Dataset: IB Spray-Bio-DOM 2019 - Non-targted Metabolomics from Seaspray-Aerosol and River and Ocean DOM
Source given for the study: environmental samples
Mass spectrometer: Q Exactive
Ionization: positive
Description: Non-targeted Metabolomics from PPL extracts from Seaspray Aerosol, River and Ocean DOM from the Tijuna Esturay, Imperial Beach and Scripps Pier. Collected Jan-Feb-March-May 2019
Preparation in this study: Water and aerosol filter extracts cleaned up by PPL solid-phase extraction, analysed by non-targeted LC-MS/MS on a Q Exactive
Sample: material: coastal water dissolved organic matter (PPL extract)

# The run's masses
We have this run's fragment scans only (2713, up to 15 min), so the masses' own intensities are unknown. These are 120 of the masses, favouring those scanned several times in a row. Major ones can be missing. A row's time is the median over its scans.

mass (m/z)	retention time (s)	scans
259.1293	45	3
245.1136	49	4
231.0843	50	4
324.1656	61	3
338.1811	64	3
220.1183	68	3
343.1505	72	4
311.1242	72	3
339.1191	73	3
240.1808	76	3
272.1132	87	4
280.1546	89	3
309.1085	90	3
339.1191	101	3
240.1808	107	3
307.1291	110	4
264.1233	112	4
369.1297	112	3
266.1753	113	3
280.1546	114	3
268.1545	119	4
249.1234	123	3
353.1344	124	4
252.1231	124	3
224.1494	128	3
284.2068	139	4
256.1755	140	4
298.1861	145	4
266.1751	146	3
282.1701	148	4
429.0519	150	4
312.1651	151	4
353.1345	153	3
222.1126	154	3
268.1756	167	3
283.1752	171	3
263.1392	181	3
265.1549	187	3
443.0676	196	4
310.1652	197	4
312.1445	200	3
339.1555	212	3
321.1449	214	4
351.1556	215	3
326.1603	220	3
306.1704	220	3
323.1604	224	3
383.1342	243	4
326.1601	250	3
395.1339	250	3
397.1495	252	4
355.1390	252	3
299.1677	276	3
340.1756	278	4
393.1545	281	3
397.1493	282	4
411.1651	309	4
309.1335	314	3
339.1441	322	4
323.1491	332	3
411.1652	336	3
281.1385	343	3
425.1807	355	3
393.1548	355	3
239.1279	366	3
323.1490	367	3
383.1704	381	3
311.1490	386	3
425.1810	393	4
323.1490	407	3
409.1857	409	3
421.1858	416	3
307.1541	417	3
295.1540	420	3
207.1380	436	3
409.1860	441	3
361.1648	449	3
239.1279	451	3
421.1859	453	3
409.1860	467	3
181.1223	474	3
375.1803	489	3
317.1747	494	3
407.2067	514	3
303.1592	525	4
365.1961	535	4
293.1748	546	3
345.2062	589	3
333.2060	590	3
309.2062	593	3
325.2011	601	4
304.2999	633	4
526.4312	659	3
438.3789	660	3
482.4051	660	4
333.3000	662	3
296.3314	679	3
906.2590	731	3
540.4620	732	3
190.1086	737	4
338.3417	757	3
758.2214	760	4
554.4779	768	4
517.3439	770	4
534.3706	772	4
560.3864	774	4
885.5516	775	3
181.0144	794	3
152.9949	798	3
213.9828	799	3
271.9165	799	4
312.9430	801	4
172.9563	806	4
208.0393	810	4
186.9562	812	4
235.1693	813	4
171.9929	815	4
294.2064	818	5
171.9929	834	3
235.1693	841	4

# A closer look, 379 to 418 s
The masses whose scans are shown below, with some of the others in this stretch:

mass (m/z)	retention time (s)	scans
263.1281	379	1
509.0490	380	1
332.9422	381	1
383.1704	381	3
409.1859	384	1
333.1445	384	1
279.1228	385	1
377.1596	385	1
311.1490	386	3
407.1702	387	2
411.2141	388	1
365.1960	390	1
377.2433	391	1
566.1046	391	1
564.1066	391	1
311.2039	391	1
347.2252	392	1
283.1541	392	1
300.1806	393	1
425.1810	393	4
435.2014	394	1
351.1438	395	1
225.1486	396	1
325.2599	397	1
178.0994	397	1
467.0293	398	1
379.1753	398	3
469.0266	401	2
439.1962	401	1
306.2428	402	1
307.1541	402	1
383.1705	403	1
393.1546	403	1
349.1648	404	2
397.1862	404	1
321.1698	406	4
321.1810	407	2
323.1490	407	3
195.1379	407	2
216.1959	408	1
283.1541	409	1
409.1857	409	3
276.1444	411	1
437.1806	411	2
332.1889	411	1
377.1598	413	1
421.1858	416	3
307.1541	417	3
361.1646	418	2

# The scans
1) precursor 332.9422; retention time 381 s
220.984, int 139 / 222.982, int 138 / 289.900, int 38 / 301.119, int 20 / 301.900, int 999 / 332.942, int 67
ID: Precursor loses CH5N to 301.900. Formula candidates: C14H7BrClN2O+ 0.35.

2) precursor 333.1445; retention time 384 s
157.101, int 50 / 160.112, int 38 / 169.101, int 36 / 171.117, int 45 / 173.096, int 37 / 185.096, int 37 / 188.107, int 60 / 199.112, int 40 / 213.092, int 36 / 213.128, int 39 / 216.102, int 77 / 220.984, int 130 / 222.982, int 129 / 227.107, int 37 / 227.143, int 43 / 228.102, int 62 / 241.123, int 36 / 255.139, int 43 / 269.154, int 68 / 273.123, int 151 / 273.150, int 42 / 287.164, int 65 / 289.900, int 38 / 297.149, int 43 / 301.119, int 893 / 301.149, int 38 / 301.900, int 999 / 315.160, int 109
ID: Ion formula probably C17H21N2O5+. This scan alone may not settle the call. Much of the strong signal is not assigned to this ion.

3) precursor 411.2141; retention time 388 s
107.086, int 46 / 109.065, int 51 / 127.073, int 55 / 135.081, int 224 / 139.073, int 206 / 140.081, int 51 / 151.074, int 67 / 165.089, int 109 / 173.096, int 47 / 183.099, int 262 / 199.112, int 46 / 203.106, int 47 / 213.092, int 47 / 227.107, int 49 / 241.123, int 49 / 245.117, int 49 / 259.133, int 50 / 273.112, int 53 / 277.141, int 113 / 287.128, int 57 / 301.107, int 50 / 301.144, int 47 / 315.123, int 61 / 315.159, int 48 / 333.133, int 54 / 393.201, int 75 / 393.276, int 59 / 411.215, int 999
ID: Ion formula probably C23H32NaO5+. This scan alone may not settle the call. Confidence 0.83.
Peak formulas, by exact mass:
- m/z 107.086 C8H11+
- m/z 109.065 C7H9O+
- m/z 127.073 C5H12NaO2+
- m/z 135.081 C9H11O+
- m/z 139.073 C6H12NaO2+
- m/z 151.074 C7H12NaO2+
- m/z 165.089 C8H14NaO2+
- m/z 173.096 C12H13O+
- m/z 183.099 C8H16NaO3+
- m/z 199.112 C14H15O+
- m/z 203.106 C13H15O2+
- m/z 213.092 C14H13O2+ (C9H19NaO3 lost)
- m/z 227.107 C15H15O2+ (C8H17NaO3 lost)
- m/z 241.123 C16H17O2+ (C7H15NaO3 lost)
- m/z 245.117 C15H17O3+ (C8H15NaO2 lost)
- m/z 259.133 C16H19O3+ (C7H13NaO2 lost)
- m/z 273.112 C16H17O4+ (C7H15NaO lost)
- m/z 277.141 C14H22NaO4+ (C9H10O lost)
- m/z 287.128 C17H19O4+ (C6H13NaO lost)
- m/z 301.144 C18H21O4+ (C5H11NaO lost)
- m/z 315.159 C19H23O4+ (C4H9NaO lost)
- m/z 411.215 precursor

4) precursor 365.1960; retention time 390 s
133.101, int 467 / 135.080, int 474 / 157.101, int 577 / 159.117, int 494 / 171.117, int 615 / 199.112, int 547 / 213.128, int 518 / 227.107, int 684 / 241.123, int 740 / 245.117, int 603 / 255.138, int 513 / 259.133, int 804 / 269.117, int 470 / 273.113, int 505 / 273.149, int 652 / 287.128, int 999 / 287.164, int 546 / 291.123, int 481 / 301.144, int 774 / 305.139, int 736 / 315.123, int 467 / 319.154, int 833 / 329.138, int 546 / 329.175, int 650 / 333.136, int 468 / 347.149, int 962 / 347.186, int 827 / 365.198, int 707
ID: Ion C20H29O6+, likely [M+H]+ of C20H28O6; structure open. Confidence 0.87.
Peak formulas, by exact mass:
- m/z 133.101 C10H13+
- m/z 135.080 C9H11O+
- m/z 157.101 C12H13+
- m/z 159.117 C12H15+
- m/z 171.117 C13H15+ (C7H14O6 lost)
- m/z 199.112 C14H15O+ (C6H14O5 lost)
- m/z 213.128 C15H17O+ (C5H12O5 lost)
- m/z 245.117 C15H17O3+ (C5H12O3 lost)
- m/z 255.138 C17H19O2+
- m/z 259.133 C16H19O3+ (C4H10O3 lost)
- m/z 269.117 C17H17O3+
- m/z 273.149 C17H21O3+ (C3H8O3 lost)
- m/z 287.128 C17H19O4+
- m/z 287.164 C18H23O3+ (C2H6O3 lost)
- m/z 291.123 C16H19O5+ (C4H10O lost)
- m/z 301.144 C18H21O4+
- m/z 305.139 C17H21O5+ (C3H8O lost)
- m/z 319.154 C18H23O5+ (C2H6O lost)
- m/z 329.175 C20H25O4+ (2 H2O lost)
- m/z 347.186 C20H27O5+ (H2O lost)
- m/z 365.198 precursor

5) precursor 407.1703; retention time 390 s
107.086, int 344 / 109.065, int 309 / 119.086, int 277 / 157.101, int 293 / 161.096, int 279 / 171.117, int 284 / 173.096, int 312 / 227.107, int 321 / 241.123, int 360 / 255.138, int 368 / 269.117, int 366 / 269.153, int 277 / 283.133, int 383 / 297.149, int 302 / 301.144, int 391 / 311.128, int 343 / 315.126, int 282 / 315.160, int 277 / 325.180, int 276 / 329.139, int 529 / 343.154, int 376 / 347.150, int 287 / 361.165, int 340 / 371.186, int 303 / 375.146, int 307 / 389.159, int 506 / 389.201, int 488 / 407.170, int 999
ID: Ion C21H27O8+, likely [M+H]+ of C21H26O8; structure open. Confidence 0.75.
Peak formulas, by exact mass:
- m/z 107.086 C8H11+
- m/z 109.065 C7H9O+
- m/z 119.086 C9H11+
- m/z 157.101 C12H13+
- m/z 161.096 C11H13O+
- m/z 171.117 C13H15+
- m/z 173.096 C12H13O+
- m/z 227.107 C15H15O2+ (C6H12O6 lost)
- m/z 241.123 C16H17O2+ (C5H10O6 lost)
- m/z 255.138 C17H19O2+ (C4H8O6 lost)
- m/z 269.117 C17H17O3+ (C4H10O5 lost)
- m/z 269.153 C18H21O2+ (C3H6O6 lost)
- m/z 283.133 C18H19O3+ (C3H8O5 lost)
- m/z 297.149 C19H21O3+ (C2H6O5 lost)
- m/z 301.144 C18H21O4+ (C3H6O4 lost)
- m/z 311.128 C19H19O4+
- m/z 315.160 C19H23O4+ (C2H4O4 lost)
- m/z 329.139 C19H21O5+ (C2H6O3 lost)
- m/z 343.154 C20H23O5+ (CH2O2 + H2O lost)
- m/z 347.150 C19H23O6+ (C2H4O2 lost)
- m/z 361.165 C20H25O6+ (CH2O2 lost)
- m/z 389.159 C21H25O7+ (H2O lost)
- m/z 407.170 precursor

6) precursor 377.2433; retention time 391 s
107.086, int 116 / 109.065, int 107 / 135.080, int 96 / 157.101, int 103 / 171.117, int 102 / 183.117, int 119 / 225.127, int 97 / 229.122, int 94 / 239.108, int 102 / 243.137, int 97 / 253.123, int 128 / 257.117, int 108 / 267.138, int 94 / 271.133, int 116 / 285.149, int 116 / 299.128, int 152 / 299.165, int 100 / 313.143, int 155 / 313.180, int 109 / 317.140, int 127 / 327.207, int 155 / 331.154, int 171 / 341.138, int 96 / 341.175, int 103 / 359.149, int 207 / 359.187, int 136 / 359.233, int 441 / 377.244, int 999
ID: Ion C21H33N2O4+, likely [M+H]+ of C21H32N2O4; structure open. This scan alone may not settle the call. Confidence 0.82.
Peak formulas, by exact mass:
- m/z 107.086 C8H11+
- m/z 109.065 C7H9O+
- m/z 135.080 C9H11O+
- m/z 157.101 C12H13+
- m/z 171.117 C13H15+
- m/z 183.117 C14H15+ (C7H18N2O4 lost)
- m/z 229.122 C15H17O2+ (C6H16N2O2 lost)
- m/z 267.138 C18H19O2+
- m/z 285.149 C18H21O3+
- m/z 299.165 C19H23O3+
- m/z 313.180 C20H25O3+
- m/z 327.207 C20H27N2O2+
- m/z 359.233 C21H31N2O3+ (H2O lost)
- m/z 377.244 precursor

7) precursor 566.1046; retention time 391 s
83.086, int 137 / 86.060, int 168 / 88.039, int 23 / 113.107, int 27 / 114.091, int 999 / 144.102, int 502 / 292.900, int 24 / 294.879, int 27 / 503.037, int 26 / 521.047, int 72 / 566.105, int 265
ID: Fragments with one fitting formula: 144.102 C7H14NO2+, 114.091 C6H12NO+, 86.060 C4H8NO+, 83.086 C6H11+.

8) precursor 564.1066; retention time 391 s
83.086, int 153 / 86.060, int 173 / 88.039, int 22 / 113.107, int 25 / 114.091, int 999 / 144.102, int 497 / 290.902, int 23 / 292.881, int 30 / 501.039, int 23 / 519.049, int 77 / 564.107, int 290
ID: Fragments with one fitting formula: 144.102 C7H14NO2+, 114.091 C6H12NO+, 86.060 C4H8NO+, 83.086 C6H11+.

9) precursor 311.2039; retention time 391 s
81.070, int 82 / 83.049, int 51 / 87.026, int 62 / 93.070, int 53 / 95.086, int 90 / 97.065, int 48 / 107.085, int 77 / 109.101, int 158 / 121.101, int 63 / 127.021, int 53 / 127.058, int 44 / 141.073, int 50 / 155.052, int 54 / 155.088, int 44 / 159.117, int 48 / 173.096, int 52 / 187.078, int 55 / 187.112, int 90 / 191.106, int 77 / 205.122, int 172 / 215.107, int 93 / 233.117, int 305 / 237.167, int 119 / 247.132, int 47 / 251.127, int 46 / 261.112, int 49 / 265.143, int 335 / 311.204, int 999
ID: Fragments with one fitting formula: 121.101 C9H13+, 109.101 C8H13+, 107.085 C8H11+, 97.065 C6H9O+, 95.086 C7H11+, 93.070 C7H9+, 83.049 C5H7O+, 81.070 C6H9+.

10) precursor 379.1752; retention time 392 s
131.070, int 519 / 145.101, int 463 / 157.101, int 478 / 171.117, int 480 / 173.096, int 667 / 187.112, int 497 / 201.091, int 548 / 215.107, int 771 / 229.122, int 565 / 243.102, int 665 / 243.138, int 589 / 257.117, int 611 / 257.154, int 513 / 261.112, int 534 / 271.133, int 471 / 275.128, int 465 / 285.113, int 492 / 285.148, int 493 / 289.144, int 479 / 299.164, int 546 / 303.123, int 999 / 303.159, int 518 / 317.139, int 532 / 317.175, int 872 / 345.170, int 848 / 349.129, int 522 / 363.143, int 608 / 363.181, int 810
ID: Ion C20H27O7+, likely [M+H]+ of C20H26O7; structure open. Confidence 0.85.
Peak formulas, by exact mass:
- m/z 131.070 C6H11O3+
- m/z 145.101 C11H13+
- m/z 157.101 C12H13+
- m/z 171.117 C13H15+
- m/z 173.096 C12H13O+
- m/z 187.112 C13H15O+ (C7H12O6 lost)
- m/z 201.091 C13H13O2+ (C7H14O5 lost)
- m/z 215.107 C14H15O2+ (C6H12O5 lost)
- m/z 229.122 C15H17O2+ (C5H10O5 lost)
- m/z 243.102 C15H15O3+ (C5H12O4 lost)
- m/z 243.138 C16H19O2+ (C4H8O5 lost)
- m/z 257.117 C16H17O3+ (C4H10O4 lost)
- m/z 257.154 C17H21O2+ (C3H6O5 lost)
- m/z 261.112 C15H17O4+ (C5H10O3 lost)
- m/z 271.133 C17H19O3+ (C3H8O4 lost)
- m/z 275.128 C16H19O4+ (C4H8O3 lost)
- m/z 285.113 C17H17O4+
- m/z 285.148 C18H21O3+ (C2H6O4 lost)
- m/z 289.144 C17H21O4+ (C3H6O3 lost)
- m/z 299.164 C19H23O3+ (CH4O4 lost)
- m/z 303.123 C17H19O5+ (C3H8O2 lost)
- m/z 303.159 C18H23O4+ (C2H4O3 lost)
- m/z 317.139 C18H21O5+ (C2H6O2 lost)
- m/z 317.175 C19H25O4+ (CH2O3 lost)
- m/z 349.129 C18H21O7+ (C2H6 lost)
- m/z 363.143 C19H23O7+ (CH4 lost)

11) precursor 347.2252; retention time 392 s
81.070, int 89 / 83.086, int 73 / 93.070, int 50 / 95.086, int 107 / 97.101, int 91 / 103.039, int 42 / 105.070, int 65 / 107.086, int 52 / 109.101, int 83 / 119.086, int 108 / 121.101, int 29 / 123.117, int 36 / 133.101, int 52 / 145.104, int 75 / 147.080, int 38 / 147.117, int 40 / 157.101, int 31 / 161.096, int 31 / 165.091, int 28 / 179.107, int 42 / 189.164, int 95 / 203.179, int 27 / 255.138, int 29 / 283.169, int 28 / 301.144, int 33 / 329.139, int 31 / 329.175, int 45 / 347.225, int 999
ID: Fragments with one fitting formula: 157.101 C12H13+, 147.117 C11H15+, 133.101 C10H13+, 123.117 C9H15+, 121.101 C9H13+, 119.086 C9H11+, 109.101 C8H13+, 107.086 C8H11+, 105.070 C8H9+, 103.039 C4H7O3+, 97.101 C7H13+, 95.086 C7H11+, 93.070 C7H9+, 83.086 C6H11+, 81.070 C6H9+. Formula candidates: C18H35O4S+ 0.37.

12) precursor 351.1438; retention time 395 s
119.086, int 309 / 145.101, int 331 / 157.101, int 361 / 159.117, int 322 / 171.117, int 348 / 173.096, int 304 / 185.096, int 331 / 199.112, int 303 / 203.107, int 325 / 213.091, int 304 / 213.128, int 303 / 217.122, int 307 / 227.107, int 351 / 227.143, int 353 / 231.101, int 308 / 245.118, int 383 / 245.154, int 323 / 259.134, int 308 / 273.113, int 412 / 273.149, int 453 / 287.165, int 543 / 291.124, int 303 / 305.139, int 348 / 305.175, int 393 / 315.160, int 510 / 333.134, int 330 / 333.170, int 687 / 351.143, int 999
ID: Ion formula probably C18H23O7+. Confidence 0.75.
Peak formulas, by exact mass:
- m/z 119.086 C9H11+
- m/z 145.101 C11H13+
- m/z 157.101 C12H13+ (C6H10O7 lost)
- m/z 159.117 C12H15+ (C6H8O7 lost)
- m/z 171.117 C13H15+ (C5H8O7 lost)
- m/z 173.096 C12H13O+ (C6H10O6 lost)
- m/z 185.096 C13H13O+ (C5H10O6 lost)
- m/z 199.112 C14H15O+ (C4H8O6 lost)
- m/z 203.107 C13H15O2+ (C5H8O5 lost)
- m/z 213.091 C14H13O2+ (C4H10O5 lost)
- m/z 213.128 C15H17O+ (C3H6O6 lost)
- m/z 217.122 C14H17O2+ (C4H6O5 lost)
- m/z 227.107 C15H15O2+ (C3H8O5 lost)
- m/z 227.143 C16H19O+ (C2H4O6 lost)
- m/z 231.101 C14H15O3+ (C4H8O4 lost)
- m/z 245.118 C15H17O3+ (C3H6O4 lost)
- m/z 245.154 C16H21O2+ (C2H2O5 lost)
- m/z 259.134 C16H19O3+ (C2H4O4 lost)
- m/z 273.113 C16H17O4+ (C2H6O3 lost)
- m/z 273.149 C17H21O3+ (CH2O4 lost)
- m/z 291.124 C16H19O5+ (C2H4O2 lost)
- m/z 305.139 C17H21O5+ (CH2O2 lost)
- m/z 333.134 C18H21O6+ (H2O lost)
- m/z 351.143 precursor

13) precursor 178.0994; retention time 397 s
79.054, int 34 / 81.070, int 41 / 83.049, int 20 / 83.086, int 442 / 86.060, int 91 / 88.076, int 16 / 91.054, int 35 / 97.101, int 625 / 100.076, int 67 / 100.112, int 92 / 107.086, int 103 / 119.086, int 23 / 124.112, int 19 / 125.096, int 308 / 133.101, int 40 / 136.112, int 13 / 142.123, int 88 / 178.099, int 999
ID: Tentatively 8-chlorooctanamide, NC(=O)CCCCCCCCl (C8H16ClNO, [M+H]+). Confidence 0.64. Likely class: Fatty Acyls.
Peak formulas, by exact mass:
- m/z 79.054 C6H7+
- m/z 81.070 C6H9+
- m/z 83.086 C6H11+ (C2H6ClNO lost)
- m/z 86.060 C4H8NO+ (C4H9Cl lost)
- m/z 97.101 C7H13+ (CH4ClNO lost)
- m/z 100.076 C5H10NO+ (C3H7Cl lost)
- m/z 100.112 C6H14N+ (C2H3ClO lost)
- m/z 142.123 C8H16NO+ (HCl lost)
- m/z 178.099 precursor
Structure candidates for C8H16ClNO [M+H]+, most likely first:
- 8-chlorooctanamide, NC(=O)CCCCCCCCl: 64%
- other: 36%

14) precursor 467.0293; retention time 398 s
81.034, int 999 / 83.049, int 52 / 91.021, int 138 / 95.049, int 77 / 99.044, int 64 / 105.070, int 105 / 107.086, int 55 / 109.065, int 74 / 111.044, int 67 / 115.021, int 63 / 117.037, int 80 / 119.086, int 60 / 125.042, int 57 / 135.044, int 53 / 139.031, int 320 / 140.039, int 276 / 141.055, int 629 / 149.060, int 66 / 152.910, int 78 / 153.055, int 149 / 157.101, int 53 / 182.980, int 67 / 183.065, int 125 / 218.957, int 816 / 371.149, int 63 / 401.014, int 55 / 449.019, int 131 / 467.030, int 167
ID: Precursor loses H2O to 449.019. Fragments with one fitting formula: 157.101 C12H13+, 153.055 C8H9O3+, 141.055 C7H9O3+, 119.086 C9H11+, 111.044 C6H7O2+, 109.065 C7H9O+, 107.086 C8H11+, 105.070 C8H9+, 99.044 C5H7O2+, 95.049 C6H7O+, 83.049 C5H7O+, 81.034 C5H5O+.

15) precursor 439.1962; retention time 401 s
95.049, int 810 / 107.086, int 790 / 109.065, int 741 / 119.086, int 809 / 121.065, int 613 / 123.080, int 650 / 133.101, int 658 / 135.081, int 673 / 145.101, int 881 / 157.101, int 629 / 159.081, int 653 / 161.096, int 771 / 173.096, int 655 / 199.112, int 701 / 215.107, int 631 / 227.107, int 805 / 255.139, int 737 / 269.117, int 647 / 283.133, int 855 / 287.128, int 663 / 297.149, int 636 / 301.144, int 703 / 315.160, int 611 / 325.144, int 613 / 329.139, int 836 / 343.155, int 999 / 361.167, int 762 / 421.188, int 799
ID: Ion C22H31O9+, likely [M+H]+ of C22H30O9; structure open. Confidence 0.78.
Peak formulas, by exact mass:
- m/z 95.049 C6H7O+
- m/z 107.086 C8H11+
- m/z 109.065 C7H9O+
- m/z 119.086 C9H11+
- m/z 121.065 C8H9O+
- m/z 123.080 C8H11O+
- m/z 133.101 C10H13+
- m/z 135.081 C9H11O+
- m/z 145.101 C11H13+
- m/z 157.101 C12H13+
- m/z 159.081 C11H11O+
- m/z 161.096 C11H13O+
- m/z 173.096 C12H13O+
- m/z 199.112 C14H15O+
- m/z 215.107 C14H15O2+
- m/z 227.107 C15H15O2+
- m/z 255.139 C17H19O2+ (C5H12O7 lost)
- m/z 287.128 C17H19O4+ (C5H12O5 lost)
- m/z 297.149 C19H21O3+
- m/z 301.144 C18H21O4+ (C4H10O5 lost)
- m/z 315.160 C19H23O4+ (C3H8O5 lost)
- m/z 325.144 C20H21O4+
- m/z 329.139 C19H21O5+
- m/z 343.155 C20H23O5+

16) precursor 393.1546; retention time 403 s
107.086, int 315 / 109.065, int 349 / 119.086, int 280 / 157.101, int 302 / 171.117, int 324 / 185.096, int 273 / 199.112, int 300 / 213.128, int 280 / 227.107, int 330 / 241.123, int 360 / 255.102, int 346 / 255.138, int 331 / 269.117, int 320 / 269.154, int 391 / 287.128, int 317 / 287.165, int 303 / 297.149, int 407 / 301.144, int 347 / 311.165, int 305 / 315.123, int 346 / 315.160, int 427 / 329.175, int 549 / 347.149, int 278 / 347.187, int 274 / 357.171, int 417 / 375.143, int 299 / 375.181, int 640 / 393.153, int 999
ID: Ion C20H25O8+, likely [M+H]+ of C20H24O8; structure open. Confidence 0.87.
Peak formulas, by exact mass:
- m/z 107.086 C8H11+
- m/z 109.065 C7H9O+
- m/z 119.086 C9H11+
- m/z 157.101 C12H13+
- m/z 171.117 C13H15+
- m/z 185.096 C13H13O+
- m/z 199.112 C14H15O+ (C6H10O7 lost)
- m/z 213.128 C15H17O+ (C5H8O7 lost)
- m/z 227.107 C15H15O2+ (C5H10O6 lost)
- m/z 241.123 C16H17O2+ (C4H8O6 lost)
- m/z 255.102 C16H15O3+ (C4H10O5 lost)
- m/z 255.138 C17H19O2+ (C3H6O6 lost)
- m/z 269.117 C17H17O3+ (C3H8O5 lost)
- m/z 269.154 C18H21O2+ (C2H4O6 lost)
- m/z 287.128 C17H19O4+ (C3H6O4 lost)
- m/z 287.165 C18H23O3+ (C2H2O5 lost)
- m/z 297.149 C19H21O3+ (CH4O5 lost)
- m/z 301.144 C18H21O4+ (C2H4O4 lost)
- m/z 315.123 C18H19O5+ (C2H6O3 lost)
- m/z 315.160 C19H23O4+ (CH2O4 lost)
- m/z 347.149 C19H23O6+ (CH2O2 lost)
- m/z 375.143 C20H23O7+ (H2O lost)
- m/z 393.153 precursor

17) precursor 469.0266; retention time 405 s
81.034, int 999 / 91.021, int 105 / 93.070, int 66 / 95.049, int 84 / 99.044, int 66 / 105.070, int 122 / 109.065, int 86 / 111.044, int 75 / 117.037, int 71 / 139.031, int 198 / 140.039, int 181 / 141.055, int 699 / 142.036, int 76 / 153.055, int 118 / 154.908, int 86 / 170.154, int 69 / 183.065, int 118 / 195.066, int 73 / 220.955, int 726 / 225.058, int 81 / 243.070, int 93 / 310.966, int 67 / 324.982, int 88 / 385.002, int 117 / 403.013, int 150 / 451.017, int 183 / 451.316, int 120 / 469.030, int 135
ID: Precursor loses H2O to 451.017. Fragments with one fitting formula: 170.154 C10H20NO+, 153.055 C8H9O3+, 141.055 C7H9O3+, 111.044 C6H7O2+, 109.065 C7H9O+, 105.070 C8H9+, 99.044 C5H7O2+, 95.049 C6H7O+, 93.070 C7H9+, 81.034 C5H5O+.

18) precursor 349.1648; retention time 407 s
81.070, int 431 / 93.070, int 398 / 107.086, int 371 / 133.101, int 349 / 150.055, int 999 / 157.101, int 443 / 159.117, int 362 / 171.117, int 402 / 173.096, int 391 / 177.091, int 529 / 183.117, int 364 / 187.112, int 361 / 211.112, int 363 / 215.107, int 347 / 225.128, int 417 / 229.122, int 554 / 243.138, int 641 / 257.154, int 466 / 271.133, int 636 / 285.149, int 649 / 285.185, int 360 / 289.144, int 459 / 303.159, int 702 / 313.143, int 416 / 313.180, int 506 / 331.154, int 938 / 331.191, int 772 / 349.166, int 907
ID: Ion C19H25O6+, likely [M+H]+ of C19H24O6; structure open. Confidence 0.73.
Peak formulas, by exact mass:
- m/z 81.070 C6H9+
- m/z 93.070 C7H9+
- m/z 107.086 C8H11+
- m/z 133.101 C10H13+
- m/z 157.101 C12H13+ (C7H12O6 lost)
- m/z 159.117 C12H15+ (C7H10O6 lost)
- m/z 171.117 C13H15+ (C6H10O6 lost)
- m/z 173.096 C12H13O+ (C7H12O5 lost)
- m/z 177.091 C11H13O2+ (C8H12O4 lost)
- m/z 183.117 C14H15+ (C5H10O6 lost)
- m/z 187.112 C13H15O+ (C6H10O5 lost)
- m/z 211.112 C15H15O+ (C4H10O5 lost)
- m/z 215.107 C14H15O2+ (C5H10O4 lost)
- m/z 225.128 C16H17O+ (C3H8O5 lost)
- m/z 229.122 C15H17O2+ (C4H8O4 lost)
- m/z 243.138 C16H19O2+ (C3H6O4 lost)
- m/z 257.154 C17H21O2+ (C2H4O4 lost)
- m/z 271.133 C17H19O3+ (C2H6O3 lost)
- m/z 285.149 C18H21O3+ (CH2O2 + H2O lost)
- m/z 289.144 C17H21O4+ (C2H4O2 lost)
- m/z 303.159 C18H23O4+ (CH2O2 lost)
- m/z 313.143 C19H21O4+ (2 H2O lost)
- m/z 331.154 C19H23O5+ (H2O lost)
- m/z 349.166 precursor

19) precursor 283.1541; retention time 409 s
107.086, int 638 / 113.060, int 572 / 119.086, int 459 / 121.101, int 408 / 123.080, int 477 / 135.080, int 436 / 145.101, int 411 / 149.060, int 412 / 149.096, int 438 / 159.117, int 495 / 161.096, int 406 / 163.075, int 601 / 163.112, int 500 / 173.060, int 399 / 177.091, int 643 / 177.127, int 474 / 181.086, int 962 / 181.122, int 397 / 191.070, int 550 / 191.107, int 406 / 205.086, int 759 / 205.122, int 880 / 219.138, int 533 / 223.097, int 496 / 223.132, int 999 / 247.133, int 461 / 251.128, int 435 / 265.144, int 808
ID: Composition C15H23O5+; not identified further. This scan alone may not settle the call. Confidence 0.98.
Peak formulas, by exact mass:
- m/z 107.086 C8H11+ (C7H12O5 lost)
- m/z 113.060 C6H9O2+ (C9H14O3 lost)
- m/z 119.086 C9H11+ (C6H12O5 lost)
- m/z 121.101 C9H13+ (C6H10O5 lost)
- m/z 123.080 C8H11O+ (C7H12O4 lost)
- m/z 135.080 C9H11O+ (C6H12O4 lost)
- m/z 145.101 C11H13+ (C4H10O5 lost)
- m/z 149.060 C9H9O2+ (C6H14O3 lost)
- m/z 149.096 C10H13O+ (C5H10O4 lost)
- m/z 159.117 C12H15+ (C3H8O5 lost)
- m/z 161.096 C11H13O+ (C4H10O4 lost)
- m/z 163.075 C10H11O2+ (C5H12O3 lost)
- m/z 163.112 C11H15O+ (C4H8O4 lost)
- m/z 177.091 C11H13O2+ (C4H10O3 lost)
- m/z 177.127 C12H17O+ (C3H6O4 lost)
- m/z 181.086 C10H13O3+ (C5H10O2 lost)
- m/z 181.122 C11H17O2+ (C4H6O3 lost)
- m/z 191.107 C12H15O2+ (C3H8O3 lost)
- m/z 205.086 C12H13O3+
- m/z 205.122 C13H17O2+ (C2H6O3 lost)
- m/z 219.138 C14H19O2+ (CH2O2 + H2O lost)
- m/z 223.097 C12H15O4+ (C3H8O lost)
- m/z 223.132 C13H19O3+ (C2H4O2 lost)
- m/z 247.133 C15H19O3+ (2 H2O lost)
- m/z 251.128 C14H19O4+ (CH4O lost)
- m/z 265.144 C15H21O4+ (H2O lost)
Structure candidates for C15H22O5 [M+H]+, most likely first:
- artemisinin, CC1CCC2C(C)C(=O)OC3OC4(C)CCC1C32OO4: 8%
- CC1COC2OC3(C)CCC4C(C)C(=O)CC1C24OO3: 6%
- CC1CCC2C(C)C(=O)OC3OC4(C)OC4CC1C32O: 5%
- CC1CCC2CC(=O)OC3(C)OC4(C)CCC1C23OO4: 4%
- other: 77%

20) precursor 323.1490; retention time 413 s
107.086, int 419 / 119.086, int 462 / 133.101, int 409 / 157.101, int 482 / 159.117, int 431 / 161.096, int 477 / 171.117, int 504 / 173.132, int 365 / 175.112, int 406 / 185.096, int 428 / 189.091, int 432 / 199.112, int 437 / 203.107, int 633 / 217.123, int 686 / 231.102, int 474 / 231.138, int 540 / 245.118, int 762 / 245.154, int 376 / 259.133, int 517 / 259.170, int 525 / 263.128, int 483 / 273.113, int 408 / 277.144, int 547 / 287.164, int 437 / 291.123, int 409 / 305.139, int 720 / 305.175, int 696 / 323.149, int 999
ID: Ion C17H23O6+, likely [M+H]+ of C17H22O6; structure open. Confidence 0.90.
Peak formulas, by exact mass:
- m/z 107.086 C8H11+
- m/z 119.086 C9H11+
- m/z 133.101 C10H13+ (C7H10O6 lost)
- m/z 157.101 C12H13+ (C5H10O6 lost)
- m/z 159.117 C12H15+ (C5H8O6 lost)
- m/z 161.096 C11H13O+ (C6H10O5 lost)
- m/z 171.117 C13H15+ (C4H8O6 lost)
- m/z 173.132 C13H17+ (C4H6O6 lost)
- m/z 175.112 C12H15O+ (C5H8O5 lost)
- m/z 185.096 C13H13O+ (C4H10O5 lost)
- m/z 189.091 C12H13O2+ (C5H10O4 lost)
- m/z 199.112 C14H15O+ (C3H8O5 lost)
- m/z 203.107 C13H15O2+ (C4H8O4 lost)
- m/z 217.123 C14H17O2+ (C3H6O4 lost)
- m/z 231.102 C14H15O3+ (C3H8O3 lost)
- m/z 231.138 C15H19O2+ (C2H4O4 lost)
- m/z 245.118 C15H17O3+ (C2H6O3 lost)
- m/z 245.154 C16H21O2+ (CH2O4 lost)
- m/z 259.133 C16H19O3+ (CH2O2 + H2O lost)
- m/z 263.128 C15H19O4+ (C2H4O2 lost)
- m/z 273.113 C16H17O4+
- m/z 277.144 C16H21O4+ (CH2O2 lost)
- m/z 291.123 C16H19O5+ (CH4O lost)
- m/z 305.139 C17H21O5+ (H2O lost)
- m/z 323.149 precursor

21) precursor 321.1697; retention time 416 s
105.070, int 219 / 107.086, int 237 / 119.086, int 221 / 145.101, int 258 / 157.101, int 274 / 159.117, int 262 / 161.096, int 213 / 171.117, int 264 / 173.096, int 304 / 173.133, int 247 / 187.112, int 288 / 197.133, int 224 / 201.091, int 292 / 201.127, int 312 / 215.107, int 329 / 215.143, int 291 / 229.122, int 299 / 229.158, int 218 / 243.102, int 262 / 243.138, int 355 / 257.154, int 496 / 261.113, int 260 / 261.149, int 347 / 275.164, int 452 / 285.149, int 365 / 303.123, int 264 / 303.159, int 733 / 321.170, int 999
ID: Composition C18H25O5+; not identified further. Confidence 1.00.
Peak formulas, by exact mass:
- m/z 105.070 C8H9+
- m/z 107.086 C8H11+
- m/z 119.086 C9H11+
- m/z 145.101 C11H13+ (C7H12O5 lost)
- m/z 157.101 C12H13+ (C6H12O5 lost)
- m/z 159.117 C12H15+ (C6H10O5 lost)
- m/z 161.096 C11H13O+ (C7H12O4 lost)
- m/z 171.117 C13H15+ (C5H10O5 lost)
- m/z 173.096 C12H13O+ (C6H12O4 lost)
- m/z 173.133 C13H17+ (C5H8O5 lost)
- m/z 187.112 C13H15O+ (C5H10O4 lost)
- m/z 197.133 C15H17+ (C3H8O5 lost)
- m/z 201.091 C13H13O2+ (C5H12O3 lost)
- m/z 201.127 C14H17O+ (C4H8O4 lost)
- m/z 215.107 C14H15O2+ (C4H10O3 lost)
- m/z 215.143 C15H19O+ (C3H6O4 lost)
- m/z 229.122 C15H17O2+ (C3H8O3 lost)
- m/z 229.158 C16H21O+ (C2H4O4 lost)
- m/z 243.102 C15H15O3+
- m/z 243.138 C16H19O2+ (C2H6O3 lost)
- m/z 257.154 C17H21O2+ (CH2O2 + H2O lost)
- m/z 261.113 C15H17O4+ (C3H8O lost)
- m/z 261.149 C16H21O3+ (C2H4O2 lost)
- m/z 275.164 C17H23O3+ (CH2O2 lost)
- m/z 285.149 C18H21O3+ (2 H2O lost)
- m/z 303.159 C18H23O4+ (H2O lost)
- m/z 321.170 precursor

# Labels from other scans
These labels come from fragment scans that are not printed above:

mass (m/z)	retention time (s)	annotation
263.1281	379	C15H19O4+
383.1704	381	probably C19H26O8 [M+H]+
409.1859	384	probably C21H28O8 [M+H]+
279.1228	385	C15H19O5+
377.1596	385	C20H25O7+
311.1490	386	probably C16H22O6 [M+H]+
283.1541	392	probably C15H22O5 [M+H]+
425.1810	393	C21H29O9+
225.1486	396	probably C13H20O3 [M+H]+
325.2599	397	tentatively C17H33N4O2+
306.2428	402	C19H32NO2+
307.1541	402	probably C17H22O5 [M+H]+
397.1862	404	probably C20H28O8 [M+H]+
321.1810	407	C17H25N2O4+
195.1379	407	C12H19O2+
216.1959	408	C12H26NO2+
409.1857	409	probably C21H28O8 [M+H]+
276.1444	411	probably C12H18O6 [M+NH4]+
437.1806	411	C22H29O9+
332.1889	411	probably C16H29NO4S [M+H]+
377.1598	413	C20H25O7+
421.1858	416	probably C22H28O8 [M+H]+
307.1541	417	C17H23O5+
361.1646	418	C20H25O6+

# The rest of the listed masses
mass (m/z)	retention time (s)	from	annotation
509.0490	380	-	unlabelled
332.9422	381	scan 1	unlabelled
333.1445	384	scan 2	tentatively C17H21N2O5+ (the spectrum may be mixed)
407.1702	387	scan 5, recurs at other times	probably C21H26O8 [M+H]+ (perhaps background, or a peak's tail)
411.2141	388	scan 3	tentatively C23H32NaO5+
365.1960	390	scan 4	probably C20H28O6 [M+H]+
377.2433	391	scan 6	probably C21H32N2O4 [M+H]+
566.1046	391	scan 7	unlabelled
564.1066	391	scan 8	unlabelled
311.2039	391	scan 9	unlabelled
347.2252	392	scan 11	unlabelled
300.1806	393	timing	probably [M+NH4]+ of the molecule that gives 283.1541 (C15H22O5)
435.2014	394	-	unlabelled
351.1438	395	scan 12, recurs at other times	tentatively C18H23O7+ (perhaps background, or a peak's tail)
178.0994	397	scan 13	tentatively 8-chlorooctanamide, C8H16ClNO [M+H]+
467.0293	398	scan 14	unlabelled
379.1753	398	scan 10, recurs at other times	probably C20H26O7 [M+H]+ (perhaps background, or a peak's tail)
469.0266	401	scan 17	unlabelled
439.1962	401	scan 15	probably C22H30O9 [M+H]+
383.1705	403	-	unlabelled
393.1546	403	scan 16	probably C20H24O8 [M+H]+
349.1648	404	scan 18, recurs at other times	probably C19H24O6 [M+H]+ (perhaps background, or a peak's tail)
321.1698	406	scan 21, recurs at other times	C18H25O5+ (perhaps background, or a peak's tail)
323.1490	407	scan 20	probably C17H22O6 [M+H]+
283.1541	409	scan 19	probably C15H23O5+

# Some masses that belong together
- At 392 s, 2 masses probably come from one molecule, C15H22O5: 283.1541 [M+H]+ and 300.1806 [M+NH4]+.